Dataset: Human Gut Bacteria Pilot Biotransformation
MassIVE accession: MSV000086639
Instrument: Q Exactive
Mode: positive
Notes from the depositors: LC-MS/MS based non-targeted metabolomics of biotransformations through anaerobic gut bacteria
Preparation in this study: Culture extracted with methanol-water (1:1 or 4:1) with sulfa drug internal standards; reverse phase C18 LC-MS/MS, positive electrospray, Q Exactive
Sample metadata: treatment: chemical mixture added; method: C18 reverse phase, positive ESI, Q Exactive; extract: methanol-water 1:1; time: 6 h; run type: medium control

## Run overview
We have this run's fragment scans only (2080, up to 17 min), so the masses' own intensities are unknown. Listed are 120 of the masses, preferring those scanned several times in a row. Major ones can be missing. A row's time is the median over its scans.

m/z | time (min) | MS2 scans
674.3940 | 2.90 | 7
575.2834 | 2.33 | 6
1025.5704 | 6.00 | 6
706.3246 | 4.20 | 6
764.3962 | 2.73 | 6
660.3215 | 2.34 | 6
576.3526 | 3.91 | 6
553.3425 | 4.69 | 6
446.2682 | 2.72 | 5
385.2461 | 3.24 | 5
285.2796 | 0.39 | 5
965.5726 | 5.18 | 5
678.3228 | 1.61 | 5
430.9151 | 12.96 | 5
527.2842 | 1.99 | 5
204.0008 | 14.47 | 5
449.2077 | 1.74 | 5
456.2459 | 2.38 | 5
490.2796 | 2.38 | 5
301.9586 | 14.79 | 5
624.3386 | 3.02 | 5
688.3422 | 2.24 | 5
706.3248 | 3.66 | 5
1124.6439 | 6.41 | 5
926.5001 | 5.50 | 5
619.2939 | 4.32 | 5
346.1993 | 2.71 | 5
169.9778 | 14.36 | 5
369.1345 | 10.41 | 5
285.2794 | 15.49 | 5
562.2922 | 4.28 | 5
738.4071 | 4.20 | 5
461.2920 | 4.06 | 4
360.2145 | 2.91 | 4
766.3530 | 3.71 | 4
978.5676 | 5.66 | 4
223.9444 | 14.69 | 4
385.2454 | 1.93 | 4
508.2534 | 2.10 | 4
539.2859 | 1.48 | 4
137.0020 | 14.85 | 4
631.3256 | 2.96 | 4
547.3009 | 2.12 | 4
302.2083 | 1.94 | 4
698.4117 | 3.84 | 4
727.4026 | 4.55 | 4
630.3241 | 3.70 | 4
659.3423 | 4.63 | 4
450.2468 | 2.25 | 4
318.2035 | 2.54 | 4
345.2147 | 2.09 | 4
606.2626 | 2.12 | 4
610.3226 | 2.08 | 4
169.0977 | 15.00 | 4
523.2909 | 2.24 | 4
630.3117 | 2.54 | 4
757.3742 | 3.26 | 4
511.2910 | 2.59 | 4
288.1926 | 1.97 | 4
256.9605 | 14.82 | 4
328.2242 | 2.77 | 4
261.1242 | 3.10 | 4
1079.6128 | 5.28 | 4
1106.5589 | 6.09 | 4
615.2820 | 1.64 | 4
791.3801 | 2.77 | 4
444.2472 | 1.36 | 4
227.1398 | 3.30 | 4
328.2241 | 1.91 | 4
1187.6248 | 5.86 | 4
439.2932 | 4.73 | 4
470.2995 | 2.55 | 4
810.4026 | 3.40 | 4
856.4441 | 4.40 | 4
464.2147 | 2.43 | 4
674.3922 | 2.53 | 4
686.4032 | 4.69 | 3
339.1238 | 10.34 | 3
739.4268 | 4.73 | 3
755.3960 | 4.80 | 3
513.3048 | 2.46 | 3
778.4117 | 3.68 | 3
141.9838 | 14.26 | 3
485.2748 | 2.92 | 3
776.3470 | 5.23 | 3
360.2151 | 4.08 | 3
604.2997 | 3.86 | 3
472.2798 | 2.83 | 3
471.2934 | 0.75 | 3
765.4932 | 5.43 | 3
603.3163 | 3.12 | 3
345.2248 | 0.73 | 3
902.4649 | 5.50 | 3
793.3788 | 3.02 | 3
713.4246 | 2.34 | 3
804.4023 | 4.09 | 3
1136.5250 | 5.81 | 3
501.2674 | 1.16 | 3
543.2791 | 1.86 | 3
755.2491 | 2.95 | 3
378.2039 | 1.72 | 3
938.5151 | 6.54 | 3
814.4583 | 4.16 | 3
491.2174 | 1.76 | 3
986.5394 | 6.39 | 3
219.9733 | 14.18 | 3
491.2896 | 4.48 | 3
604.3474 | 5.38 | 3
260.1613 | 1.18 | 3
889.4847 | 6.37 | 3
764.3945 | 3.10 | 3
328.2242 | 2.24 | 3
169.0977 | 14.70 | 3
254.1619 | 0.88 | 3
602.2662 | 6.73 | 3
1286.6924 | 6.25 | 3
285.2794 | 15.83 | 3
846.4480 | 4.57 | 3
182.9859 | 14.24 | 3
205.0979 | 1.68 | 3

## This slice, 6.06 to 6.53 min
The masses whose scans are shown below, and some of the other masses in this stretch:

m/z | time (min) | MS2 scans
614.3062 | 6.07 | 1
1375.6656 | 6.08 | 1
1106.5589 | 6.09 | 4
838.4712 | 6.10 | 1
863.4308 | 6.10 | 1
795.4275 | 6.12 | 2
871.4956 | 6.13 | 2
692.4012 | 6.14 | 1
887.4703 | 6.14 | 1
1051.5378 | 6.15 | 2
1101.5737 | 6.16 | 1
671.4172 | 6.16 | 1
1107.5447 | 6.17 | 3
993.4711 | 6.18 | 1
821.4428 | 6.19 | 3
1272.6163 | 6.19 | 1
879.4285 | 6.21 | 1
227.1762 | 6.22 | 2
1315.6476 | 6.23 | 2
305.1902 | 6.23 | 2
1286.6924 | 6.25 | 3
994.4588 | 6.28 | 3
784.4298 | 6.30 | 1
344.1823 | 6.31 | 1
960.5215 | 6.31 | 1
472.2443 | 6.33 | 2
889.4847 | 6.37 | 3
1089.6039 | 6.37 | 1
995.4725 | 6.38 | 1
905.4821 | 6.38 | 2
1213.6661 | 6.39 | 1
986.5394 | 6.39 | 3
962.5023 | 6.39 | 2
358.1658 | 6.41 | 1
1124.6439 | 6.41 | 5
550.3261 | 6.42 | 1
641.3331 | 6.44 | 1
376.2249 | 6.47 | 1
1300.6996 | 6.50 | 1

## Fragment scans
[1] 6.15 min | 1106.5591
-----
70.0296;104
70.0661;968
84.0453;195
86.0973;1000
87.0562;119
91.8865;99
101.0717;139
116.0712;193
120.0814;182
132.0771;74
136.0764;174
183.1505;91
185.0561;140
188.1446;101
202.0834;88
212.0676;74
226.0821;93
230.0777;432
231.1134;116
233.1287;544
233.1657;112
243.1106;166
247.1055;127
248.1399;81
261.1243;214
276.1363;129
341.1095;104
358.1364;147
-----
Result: Likely formula C53H75N11O15 ([M+H]+, ion C53H76N11O15+).
Peak formulas, by exact mass: 276.1363 = C14H18N3O3+; 261.1243 = C14H17N2O3+; 248.1399 = C13H18N3O2+; 233.1657 = C14H21N2O+; 233.1287 = C13H17N2O2+; 231.1134 = C13H15N2O2+; 230.0777 = C8H12N3O5+; 212.0676 = C8H10N3O4+; 202.0834 = C7H12N3O4+; 188.1446 = C13H18N+; 185.0561 = C7H9N2O4+; 183.1505 = C10H19N2O+; 136.0764 = C8H10NO+; 132.0771 = C4H10N3O2+; 120.0814 = C8H10N+; 116.0712 = C5H10NO2+; 101.0717 = C4H9N2O+; 87.0562 = C3H7N2O+; 86.0973 = C5H12N+; 84.0453 = C4H6NO+; 70.0661 = C4H8N+; 70.0296 = C3H4NO+

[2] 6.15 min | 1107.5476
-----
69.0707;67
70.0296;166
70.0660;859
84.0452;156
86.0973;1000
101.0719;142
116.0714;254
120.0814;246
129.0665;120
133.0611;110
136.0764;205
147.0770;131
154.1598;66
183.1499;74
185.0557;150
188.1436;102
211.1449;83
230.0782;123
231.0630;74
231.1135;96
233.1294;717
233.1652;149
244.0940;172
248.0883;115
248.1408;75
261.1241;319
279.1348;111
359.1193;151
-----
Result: By mass alone: 154.1598 C10H20N+, 147.0770 C5H11N2O3+, 136.0764 C8H10NO+, 129.0665 C5H9N2O2+, 120.0814 C8H10N+, 116.0714 C5H10NO2+, 101.0719 C4H9N2O+, 86.0973 C5H12N+, 84.0452 C4H6NO+, 70.0660 C4H8N+, 70.0296 C3H4NO+, 69.0707 C5H9+.

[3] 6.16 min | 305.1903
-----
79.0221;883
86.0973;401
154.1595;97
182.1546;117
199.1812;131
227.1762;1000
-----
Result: Ranked ion formulas (unconfirmed): C14H29N2O3S+, score 0.53. Top candidate: [M+H]+ of C14H28N2O3S. Assuming C14H29N2O3S+: peaks explained: 227.1762 C12H23N2O2+, 199.1812 C11H23N2O+, 182.1546 C11H20NO+, 154.1595 C10H20N+, 86.0973 C5H12N+, 79.0221 C2H7OS+.

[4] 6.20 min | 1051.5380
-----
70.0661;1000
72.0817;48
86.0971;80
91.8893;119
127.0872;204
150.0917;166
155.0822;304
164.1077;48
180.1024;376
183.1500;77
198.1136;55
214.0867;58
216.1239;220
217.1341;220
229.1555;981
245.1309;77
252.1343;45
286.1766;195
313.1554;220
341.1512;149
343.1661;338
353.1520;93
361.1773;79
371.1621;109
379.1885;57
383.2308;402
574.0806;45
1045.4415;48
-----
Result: Likely formula C52H74N8O15 ([M+H]+, ion C52H75N8O15+).
Peak formulas, by exact mass: 343.1661 = C19H23N2O4+; 313.1554 = C18H21N2O3+; 286.1766 = C13H24N3O4+; 229.1555 = C11H21N2O3+; 217.1341 = C13H17N2O+; 216.1239 = C10H18NO4+; 214.0867 = C13H12NO2+; 198.1136 = C10H16NO3+; 183.1500 = C10H19N2O+; 180.1024 = C10H14NO2+; 164.1077 = C10H14NO+; 155.0822 = C7H11N2O2+; 150.0917 = C9H12NO+; 127.0872 = C6H11N2O+; 86.0971 = C5H12N+; 72.0817 = C4H10N+; 70.0661 = C4H8N+

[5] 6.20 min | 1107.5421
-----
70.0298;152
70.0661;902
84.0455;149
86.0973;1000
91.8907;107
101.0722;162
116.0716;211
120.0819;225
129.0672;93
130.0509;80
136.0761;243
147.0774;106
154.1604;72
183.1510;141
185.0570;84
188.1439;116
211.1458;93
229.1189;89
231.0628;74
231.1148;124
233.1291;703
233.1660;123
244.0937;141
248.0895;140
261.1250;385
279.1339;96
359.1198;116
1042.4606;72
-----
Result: By mass alone: 147.0774 C5H11N2O3+, 136.0761 C8H10NO+, 130.0509 C5H8NO3+, 120.0819 C8H10N+, 116.0716 C5H10NO2+, 86.0973 C5H12N+, 70.0661 C4H8N+.

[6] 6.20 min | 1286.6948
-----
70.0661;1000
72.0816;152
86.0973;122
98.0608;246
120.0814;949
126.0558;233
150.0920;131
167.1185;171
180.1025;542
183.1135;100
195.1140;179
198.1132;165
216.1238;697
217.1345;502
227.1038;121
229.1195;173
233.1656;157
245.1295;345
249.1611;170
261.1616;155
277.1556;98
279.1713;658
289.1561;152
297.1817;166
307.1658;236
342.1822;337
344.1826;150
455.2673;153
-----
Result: By mass alone: 167.1185 C9H15N2O+, 150.0920 C9H12NO+, 126.0558 C6H8NO2+, 120.0814 C8H10N+, 98.0608 C5H8NO+, 86.0973 C5H12N+, 72.0816 C4H10N+, 70.0661 C4H8N+.

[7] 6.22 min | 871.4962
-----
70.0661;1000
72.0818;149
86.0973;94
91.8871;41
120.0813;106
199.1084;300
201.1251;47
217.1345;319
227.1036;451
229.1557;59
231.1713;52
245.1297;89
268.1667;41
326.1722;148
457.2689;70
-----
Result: Tentative composition C43H67N8O11+.
Peak formulas, by exact mass: 326.1722 = C15H24N3O5+; 268.1667 = C13H22N3O3+; 245.1297 = C14H17N2O2+; 231.1713 = C11H23N2O3+; 229.1557 = C11H21N2O3+; 227.1036 = C10H15N2O4+; 217.1345 = C13H17N2O+; 201.1251 = C9H17N2O3+; 199.1084 = C9H15N2O3+; 120.0813 = C8H10N+; 86.0973 = C5H12N+; 72.0818 = C4H10N+; 70.0661 = C4H8N+

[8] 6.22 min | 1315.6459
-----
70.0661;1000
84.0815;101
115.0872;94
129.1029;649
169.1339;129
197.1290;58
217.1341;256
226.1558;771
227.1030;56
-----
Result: By mass alone: 129.1029 C6H13N2O+, 115.0872 C5H11N2O+, 84.0815 C5H10N+.

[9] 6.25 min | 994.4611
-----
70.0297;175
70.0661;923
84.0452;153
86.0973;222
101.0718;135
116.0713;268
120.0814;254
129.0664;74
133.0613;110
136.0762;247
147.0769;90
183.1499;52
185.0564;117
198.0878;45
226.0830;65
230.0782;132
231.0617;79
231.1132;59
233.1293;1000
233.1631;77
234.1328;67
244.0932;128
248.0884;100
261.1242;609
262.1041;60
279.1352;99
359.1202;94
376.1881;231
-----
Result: By mass alone: 147.0769 C5H11N2O3+, 136.0762 C8H10NO+, 129.0664 C5H9N2O2+, 120.0814 C8H10N+, 116.0713 C5H10NO2+, 101.0718 C4H9N2O+, 86.0973 C5H12N+, 84.0452 C4H6NO+, 70.0661 C4H8N+, 70.0297 C3H4NO+.

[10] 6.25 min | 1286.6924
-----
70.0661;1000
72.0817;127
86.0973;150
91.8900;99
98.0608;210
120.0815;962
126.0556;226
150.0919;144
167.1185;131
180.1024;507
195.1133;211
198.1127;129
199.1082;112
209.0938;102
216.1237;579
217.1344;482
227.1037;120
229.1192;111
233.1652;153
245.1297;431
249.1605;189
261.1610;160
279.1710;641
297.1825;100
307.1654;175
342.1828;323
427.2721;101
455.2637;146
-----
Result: By mass alone: 167.1185 C9H15N2O+, 150.0919 C9H12NO+, 126.0556 C6H8NO2+, 120.0815 C8H10N+, 98.0608 C5H8NO+, 86.0973 C5H12N+, 72.0817 C4H10N+.

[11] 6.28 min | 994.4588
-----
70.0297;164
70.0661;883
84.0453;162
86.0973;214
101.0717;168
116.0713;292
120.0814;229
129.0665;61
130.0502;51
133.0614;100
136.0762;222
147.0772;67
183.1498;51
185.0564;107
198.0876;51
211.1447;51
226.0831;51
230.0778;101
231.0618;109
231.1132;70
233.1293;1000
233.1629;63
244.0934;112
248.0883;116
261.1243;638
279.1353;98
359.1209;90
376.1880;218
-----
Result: By mass alone: 147.0772 C5H11N2O3+, 136.0762 C8H10NO+, 130.0502 C5H8NO3+, 129.0665 C5H9N2O2+, 120.0814 C8H10N+, 116.0713 C5H10NO2+, 101.0717 C4H9N2O+, 86.0973 C5H12N+, 84.0453 C4H6NO+.

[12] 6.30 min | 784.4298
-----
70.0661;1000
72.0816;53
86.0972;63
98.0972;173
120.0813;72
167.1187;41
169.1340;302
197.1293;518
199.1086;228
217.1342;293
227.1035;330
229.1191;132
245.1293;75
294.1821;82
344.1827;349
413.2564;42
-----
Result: Tentative composition C39H58N7O10+.
Peak formulas, by exact mass: 344.1827 = C15H26N3O6+; 294.1821 = C15H24N3O3+; 245.1293 = C14H17N2O2+; 229.1191 = C10H17N2O4+; 227.1035 = C10H15N2O4+; 217.1342 = C13H17N2O+; 199.1086 = C9H15N2O3+; 197.1293 = C10H17N2O2+; 169.1340 = C9H17N2O+; 167.1187 = C9H15N2O+; 120.0813 = C8H10N+; 98.0972 = C6H12N+; 86.0972 = C5H12N+; 72.0816 = C4H10N+; 70.0661 = C4H8N+

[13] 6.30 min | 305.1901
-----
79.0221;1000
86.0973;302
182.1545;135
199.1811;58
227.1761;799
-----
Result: Ranked ion formulas (unconfirmed): C14H29N2O3S+, score 0.51. Top candidate: [M+H]+ of C14H28N2O3S. Assuming C14H29N2O3S+: fragment formulas: 227.1761 C12H23N2O2+, 199.1811 C11H23N2O+, 182.1545 C11H20NO+, 86.0973 C5H12N+, 79.0221 C2H7OS+.

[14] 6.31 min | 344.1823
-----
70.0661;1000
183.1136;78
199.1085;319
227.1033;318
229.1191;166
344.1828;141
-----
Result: [M+H]+ of C15H25N3O6; a weak lead is Pro-Glu-Val, CC(C)C(NC(=O)C(CCC(=O)O)NC(=O)C1CCCN1)C(=O)O or something close to it. Class: Carboxylic acids and derivatives.
Peak formulas, by exact mass: 344.1828 = C15H26N3O6+ (precursor); 229.1191 = C10H17N2O4+; 227.1033 = C10H15N2O4+; 199.1085 = C9H15N2O3+; 183.1136 = C9H15N2O2+; 70.0661 = C4H8N+

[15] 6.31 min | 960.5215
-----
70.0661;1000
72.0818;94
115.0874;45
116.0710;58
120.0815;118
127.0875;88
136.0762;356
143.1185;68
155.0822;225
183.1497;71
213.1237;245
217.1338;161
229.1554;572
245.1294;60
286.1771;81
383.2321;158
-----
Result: Tentative composition C49H70N9O11+.
Peak formulas, by exact mass: 286.1771 = C13H24N3O4+; 245.1294 = C14H17N2O2+; 229.1554 = C11H21N2O3+; 217.1338 = C13H17N2O+; 213.1237 = C10H17N2O3+; 183.1497 = C10H19N2O+; 155.0822 = C7H11N2O2+; 143.1185 = C7H15N2O+; 136.0762 = C8H10NO+; 127.0875 = C6H11N2O+; 120.0815 = C8H10N+; 116.0710 = C5H10NO2+; 115.0874 = C5H11N2O+; 72.0818 = C4H10N+; 70.0661 = C4H8N+

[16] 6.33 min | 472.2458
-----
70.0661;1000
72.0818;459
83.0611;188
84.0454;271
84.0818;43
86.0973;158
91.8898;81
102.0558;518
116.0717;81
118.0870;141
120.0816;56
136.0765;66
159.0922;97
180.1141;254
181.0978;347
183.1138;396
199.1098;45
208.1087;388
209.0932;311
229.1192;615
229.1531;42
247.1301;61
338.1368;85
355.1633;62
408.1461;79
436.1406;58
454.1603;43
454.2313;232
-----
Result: Tentative composition C25H34N3O6+. The call may need more than this one scan.
Ranked candidates for C25H33N3O6 [M+H]+: 12% O=C(C=Cc1ccc(O)c(O)c1)NCCCCNCCCNC(=O)CCc1ccc(O)c(O)c1; 3% NCCCCN(CCCNC(=O)CCc1ccc(O)c(O)c1)C(=O)C=Cc1ccc(O)c(O)c1 (in silico); 85% not listed
Peak formulas, by exact mass: 338.1368 = C15H20N3O6+; 247.1301 = C10H19N2O5+; 229.1192 = C10H17N2O4+; 209.0932 = C10H13N2O3+; 208.1087 = C10H14N3O2+; 183.1138 = C9H15N2O2+; 181.0978 = C9H13N2O2+; 180.1141 = C9H14N3O+; 159.0922 = C10H11N2+; 136.0765 = C8H10NO+; 120.0816 = C8H10N+; 118.0870 = C5H12NO2+; 116.0717 = C5H10NO2+; 102.0558 = C4H8NO2+; 86.0973 = C5H12N+; 84.0818 = C5H10N+; 84.0454 = C4H6NO+; 83.0611 = C4H7N2+; 72.0818 = C4H10N+; 70.0661 = C4H8N+

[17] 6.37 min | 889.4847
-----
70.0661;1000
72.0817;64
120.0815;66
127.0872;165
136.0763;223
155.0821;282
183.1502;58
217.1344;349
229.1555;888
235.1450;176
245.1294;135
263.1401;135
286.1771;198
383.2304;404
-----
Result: [M+H]+ of C46H64N8O10; a weak lead is CCC(C)C(NC(=O)C1CCCN1C(=O)CNC(=O)C1CCCN1C(=O)C(Cc1ccccc1)NC(=O)C1CCCN1C(=O)C(Cc1ccc(O)cc1)NC(=O)C(N)C(C)C)C(=O)O or something close to it. Class: Carboxylic acids and derivatives.
Ranked candidates for C46H64N8O10 [M+H]+: 23% CCC(C)C(NC(=O)C1CCCN1C(=O)CNC(=O)C1CCCN1C(=O)C(Cc1ccccc1)NC(=O)C1CCCN1C(=O)C(Cc1ccc(O)cc1)NC(=O)C(N)C(C)C)C(=O)O; 3% CCC(C)C(NC(=O)C1CCCN1C(=O)CNC(=O)C1CCCN1C(=O)C(Cc1ccccc1)NC(=O)C1CCCN1C(=O)C(NC(=O)C(N)Cc1ccc(O)cc1)C(C)C)C(=O)O (in silico); 74% not listed
Peak formulas, by exact mass: 286.1771 = C13H24N3O4+; 263.1401 = C14H19N2O3+; 245.1294 = C14H17N2O2+; 235.1450 = C13H19N2O2+; 229.1555 = C11H21N2O3+; 217.1344 = C13H17N2O+; 183.1502 = C10H19N2O+; 155.0821 = C7H11N2O2+; 136.0763 = C8H10NO+; 127.0872 = C6H11N2O+; 120.0815 = C8H10N+; 72.0817 = C4H10N+; 70.0661 = C4H8N+

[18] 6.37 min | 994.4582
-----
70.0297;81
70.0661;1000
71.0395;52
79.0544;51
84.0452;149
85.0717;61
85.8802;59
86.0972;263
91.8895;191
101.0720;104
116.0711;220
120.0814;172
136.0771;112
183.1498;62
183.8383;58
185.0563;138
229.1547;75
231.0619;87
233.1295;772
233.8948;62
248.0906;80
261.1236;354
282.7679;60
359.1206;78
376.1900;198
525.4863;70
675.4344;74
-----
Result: By mass alone: 120.0814 C8H10N+, 116.0711 C5H10NO2+, 101.0720 C4H9N2O+, 86.0972 C5H12N+, 84.0452 C4H6NO+, 79.0544 C6H7+.

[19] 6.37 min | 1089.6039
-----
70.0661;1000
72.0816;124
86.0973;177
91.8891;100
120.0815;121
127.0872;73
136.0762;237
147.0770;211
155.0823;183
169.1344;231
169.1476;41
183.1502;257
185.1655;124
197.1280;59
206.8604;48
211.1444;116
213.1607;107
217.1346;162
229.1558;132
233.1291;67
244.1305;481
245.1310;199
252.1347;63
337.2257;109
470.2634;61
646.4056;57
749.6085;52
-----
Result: [M+H]+ of C55H80N10O13; a weak lead is CCC(C)C(NC(=O)C1CCCN1C(=O)CNC(=O)C1CCCN1C(=O)C(Cc1ccccc1)NC(=O)C1CCCN1C(=O)C(Cc1ccc(O)cc1)NC(=O)C(NC(=O)C(CC(C)C)NC(=O)C(N)CO)C(C)C)C(=O)O or something close to it.
Peak formulas, by exact mass: 337.2257 = C17H29N4O3+; 252.1347 = C12H18N3O3+; 244.1305 = C10H18N3O4+; 233.1291 = C13H17N2O2+; 229.1558 = C11H21N2O3+; 217.1346 = C13H17N2O+; 213.1607 = C11H21N2O2+; 211.1444 = C11H19N2O2+; 185.1655 = C10H21N2O+; 183.1502 = C10H19N2O+; 169.1344 = C9H17N2O+; 155.0823 = C7H11N2O2+; 147.0770 = C5H11N2O3+; 136.0762 = C8H10NO+; 127.0872 = C6H11N2O+; 120.0815 = C8H10N+; 86.0973 = C5H12N+; 72.0816 = C4H10N+; 70.0661 = C4H8N+

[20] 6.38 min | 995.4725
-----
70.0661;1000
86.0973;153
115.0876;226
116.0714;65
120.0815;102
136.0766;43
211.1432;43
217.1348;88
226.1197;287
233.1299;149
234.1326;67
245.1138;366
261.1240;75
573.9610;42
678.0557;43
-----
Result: By mass alone: 120.0815 C8H10N+, 116.0714 C5H10NO2+, 115.0876 C5H11N2O+, 86.0973 C5H12N+.

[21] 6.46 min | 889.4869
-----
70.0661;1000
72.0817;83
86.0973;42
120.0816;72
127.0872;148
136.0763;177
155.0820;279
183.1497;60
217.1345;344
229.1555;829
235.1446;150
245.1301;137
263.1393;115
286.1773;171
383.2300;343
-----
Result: [M+H]+ of C46H64N8O10; a weak lead is CCC(C)C(NC(=O)C1CCCN1C(=O)CNC(=O)C1CCCN1C(=O)C(Cc1ccccc1)NC(=O)C1CCCN1C(=O)C(Cc1ccc(O)cc1)NC(=O)C(N)C(C)C)C(=O)O or something close to it.
Ranked candidates for C46H64N8O10 [M+H]+: 23% CCC(C)C(NC(=O)C1CCCN1C(=O)CNC(=O)C1CCCN1C(=O)C(Cc1ccccc1)NC(=O)C1CCCN1C(=O)C(Cc1ccc(O)cc1)NC(=O)C(N)C(C)C)C(=O)O; 3% CCC(C)C(NC(=O)C1CCCN1C(=O)CNC(=O)C1CCCN1C(=O)C(Cc1ccccc1)NC(=O)C1CCCN1C(=O)C(NC(=O)C(N)Cc1ccc(O)cc1)C(C)C)C(=O)O (in silico); 74% not listed
Peak formulas, by exact mass: 286.1773 = C13H24N3O4+; 263.1393 = C14H19N2O3+; 245.1301 = C14H17N2O2+; 235.1446 = C13H19N2O2+; 229.1555 = C11H21N2O3+; 217.1345 = C13H17N2O+; 183.1497 = C10H19N2O+; 155.0820 = C7H11N2O2+; 136.0763 = C8H10NO+; 127.0872 = C6H11N2O+; 120.0816 = C8H10N+; 86.0973 = C5H12N+; 72.0817 = C4H10N+; 70.0661 = C4H8N+

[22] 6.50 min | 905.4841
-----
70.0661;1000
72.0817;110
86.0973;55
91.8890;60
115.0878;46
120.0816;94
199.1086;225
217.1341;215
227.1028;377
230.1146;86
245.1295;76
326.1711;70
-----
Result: [M+H]+ of C46H64N8O11; a weak lead is CC(NC(=O)C(N)C(C)C)C(=O)N1CCCC1C(=O)NC(Cc1ccccc1)C(=O)N1CCCC1C(=O)NC(CCC(=O)O)C(=O)NC(C(=O)NC(Cc1ccccc1)C(=O)O)C(C)C or something close to it.
Ranked candidates for C46H64N8O11 [M+H]+: 33% CC(NC(=O)C(N)C(C)C)C(=O)N1CCCC1C(=O)NC(Cc1ccccc1)C(=O)N1CCCC1C(=O)NC(CCC(=O)O)C(=O)NC(C(=O)NC(Cc1ccccc1)C(=O)O)C(C)C; 4% CC(NC(=O)C(NC(=O)C(N)Cc1ccccc1)C(C)C)C(=O)N1CCCC1C(=O)NC(Cc1ccccc1)C(=O)N1CCCC1C(=O)NC(CCC(=O)O)C(=O)NC(C(=O)O)C(C)C; 63% not listed
Peak formulas, by exact mass: 245.1295 = C14H17N2O2+; 230.1146 = C9H16N3O4+; 227.1028 = C10H15N2O4+; 217.1341 = C13H17N2O+; 199.1086 = C9H15N2O3+; 120.0816 = C8H10N+; 115.0878 = C5H11N2O+; 86.0973 = C5H12N+; 72.0817 = C4H10N+; 70.0661 = C4H8N+

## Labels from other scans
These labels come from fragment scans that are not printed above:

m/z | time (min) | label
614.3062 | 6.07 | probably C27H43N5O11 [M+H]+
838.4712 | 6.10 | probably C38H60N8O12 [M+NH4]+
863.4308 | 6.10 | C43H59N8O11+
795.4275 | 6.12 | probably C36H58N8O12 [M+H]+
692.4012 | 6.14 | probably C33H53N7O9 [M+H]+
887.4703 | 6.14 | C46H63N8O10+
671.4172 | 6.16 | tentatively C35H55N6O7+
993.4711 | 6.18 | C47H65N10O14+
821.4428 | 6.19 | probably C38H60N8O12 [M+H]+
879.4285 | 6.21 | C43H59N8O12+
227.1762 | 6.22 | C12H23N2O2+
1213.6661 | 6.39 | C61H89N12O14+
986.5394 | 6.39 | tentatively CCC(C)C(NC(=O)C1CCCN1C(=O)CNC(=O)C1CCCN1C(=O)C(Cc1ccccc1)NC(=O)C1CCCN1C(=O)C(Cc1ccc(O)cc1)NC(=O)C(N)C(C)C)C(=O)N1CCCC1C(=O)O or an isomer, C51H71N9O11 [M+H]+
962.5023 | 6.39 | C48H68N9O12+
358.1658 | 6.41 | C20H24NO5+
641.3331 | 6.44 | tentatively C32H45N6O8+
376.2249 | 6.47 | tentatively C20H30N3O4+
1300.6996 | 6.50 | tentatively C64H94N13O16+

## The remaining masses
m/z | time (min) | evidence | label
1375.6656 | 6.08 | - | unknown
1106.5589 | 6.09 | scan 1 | probably C53H75N11O15 [M+H]+
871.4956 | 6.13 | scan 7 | tentatively C43H67N8O11+
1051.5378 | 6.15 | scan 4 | probably C52H74N8O15 [M+H]+
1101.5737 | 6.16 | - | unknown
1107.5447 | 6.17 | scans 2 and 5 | unknown
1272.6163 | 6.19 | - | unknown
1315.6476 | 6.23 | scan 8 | unknown
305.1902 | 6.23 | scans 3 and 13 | unknown
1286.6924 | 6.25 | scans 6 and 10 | unknown
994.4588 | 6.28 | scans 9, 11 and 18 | unknown
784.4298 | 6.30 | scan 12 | tentatively C39H58N7O10+
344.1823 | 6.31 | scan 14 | tentatively Pro-Glu-Val or an isomer, C15H25N3O6 [M+H]+
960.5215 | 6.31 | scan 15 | tentatively C49H70N9O11+
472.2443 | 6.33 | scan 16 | tentatively C25H34N3O6+
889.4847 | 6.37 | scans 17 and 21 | tentatively CCC(C)C(NC(=O)C1CCCN1C(=O)CNC(=O)C1CCCN1C(=O)C(Cc1ccccc1)NC(=O)C1CCCN1C(=O)C(Cc1ccc(O)cc1)NC(=O)C(N)C(C)C)C(=O)O or an isomer, C46H64N8O10 [M+H]+
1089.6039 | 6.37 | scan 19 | tentatively CCC(C)C(NC(=O)C1CCCN1C(=O)CNC(=O)C1CCCN1C(=O)C(Cc1ccccc1)NC(=O)C1CCCN1C(=O)C(Cc1ccc(O)cc1)NC(=O)C(NC(=O)C(CC(C)C)NC(=O)C(N)CO)C(C)C)C(=O)O or an isomer, C55H80N10O13 [M+H]+
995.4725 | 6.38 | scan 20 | unknown
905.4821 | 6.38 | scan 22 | tentatively CC(NC(=O)C(N)C(C)C)C(=O)N1CCCC1C(=O)NC(Cc1ccccc1)C(=O)N1CCCC1C(=O)NC(CCC(=O)O)C(=O)NC(C(=O)NC(Cc1ccccc1)C(=O)O)C(C)C or an isomer, C46H64N8O11 [M+H]+
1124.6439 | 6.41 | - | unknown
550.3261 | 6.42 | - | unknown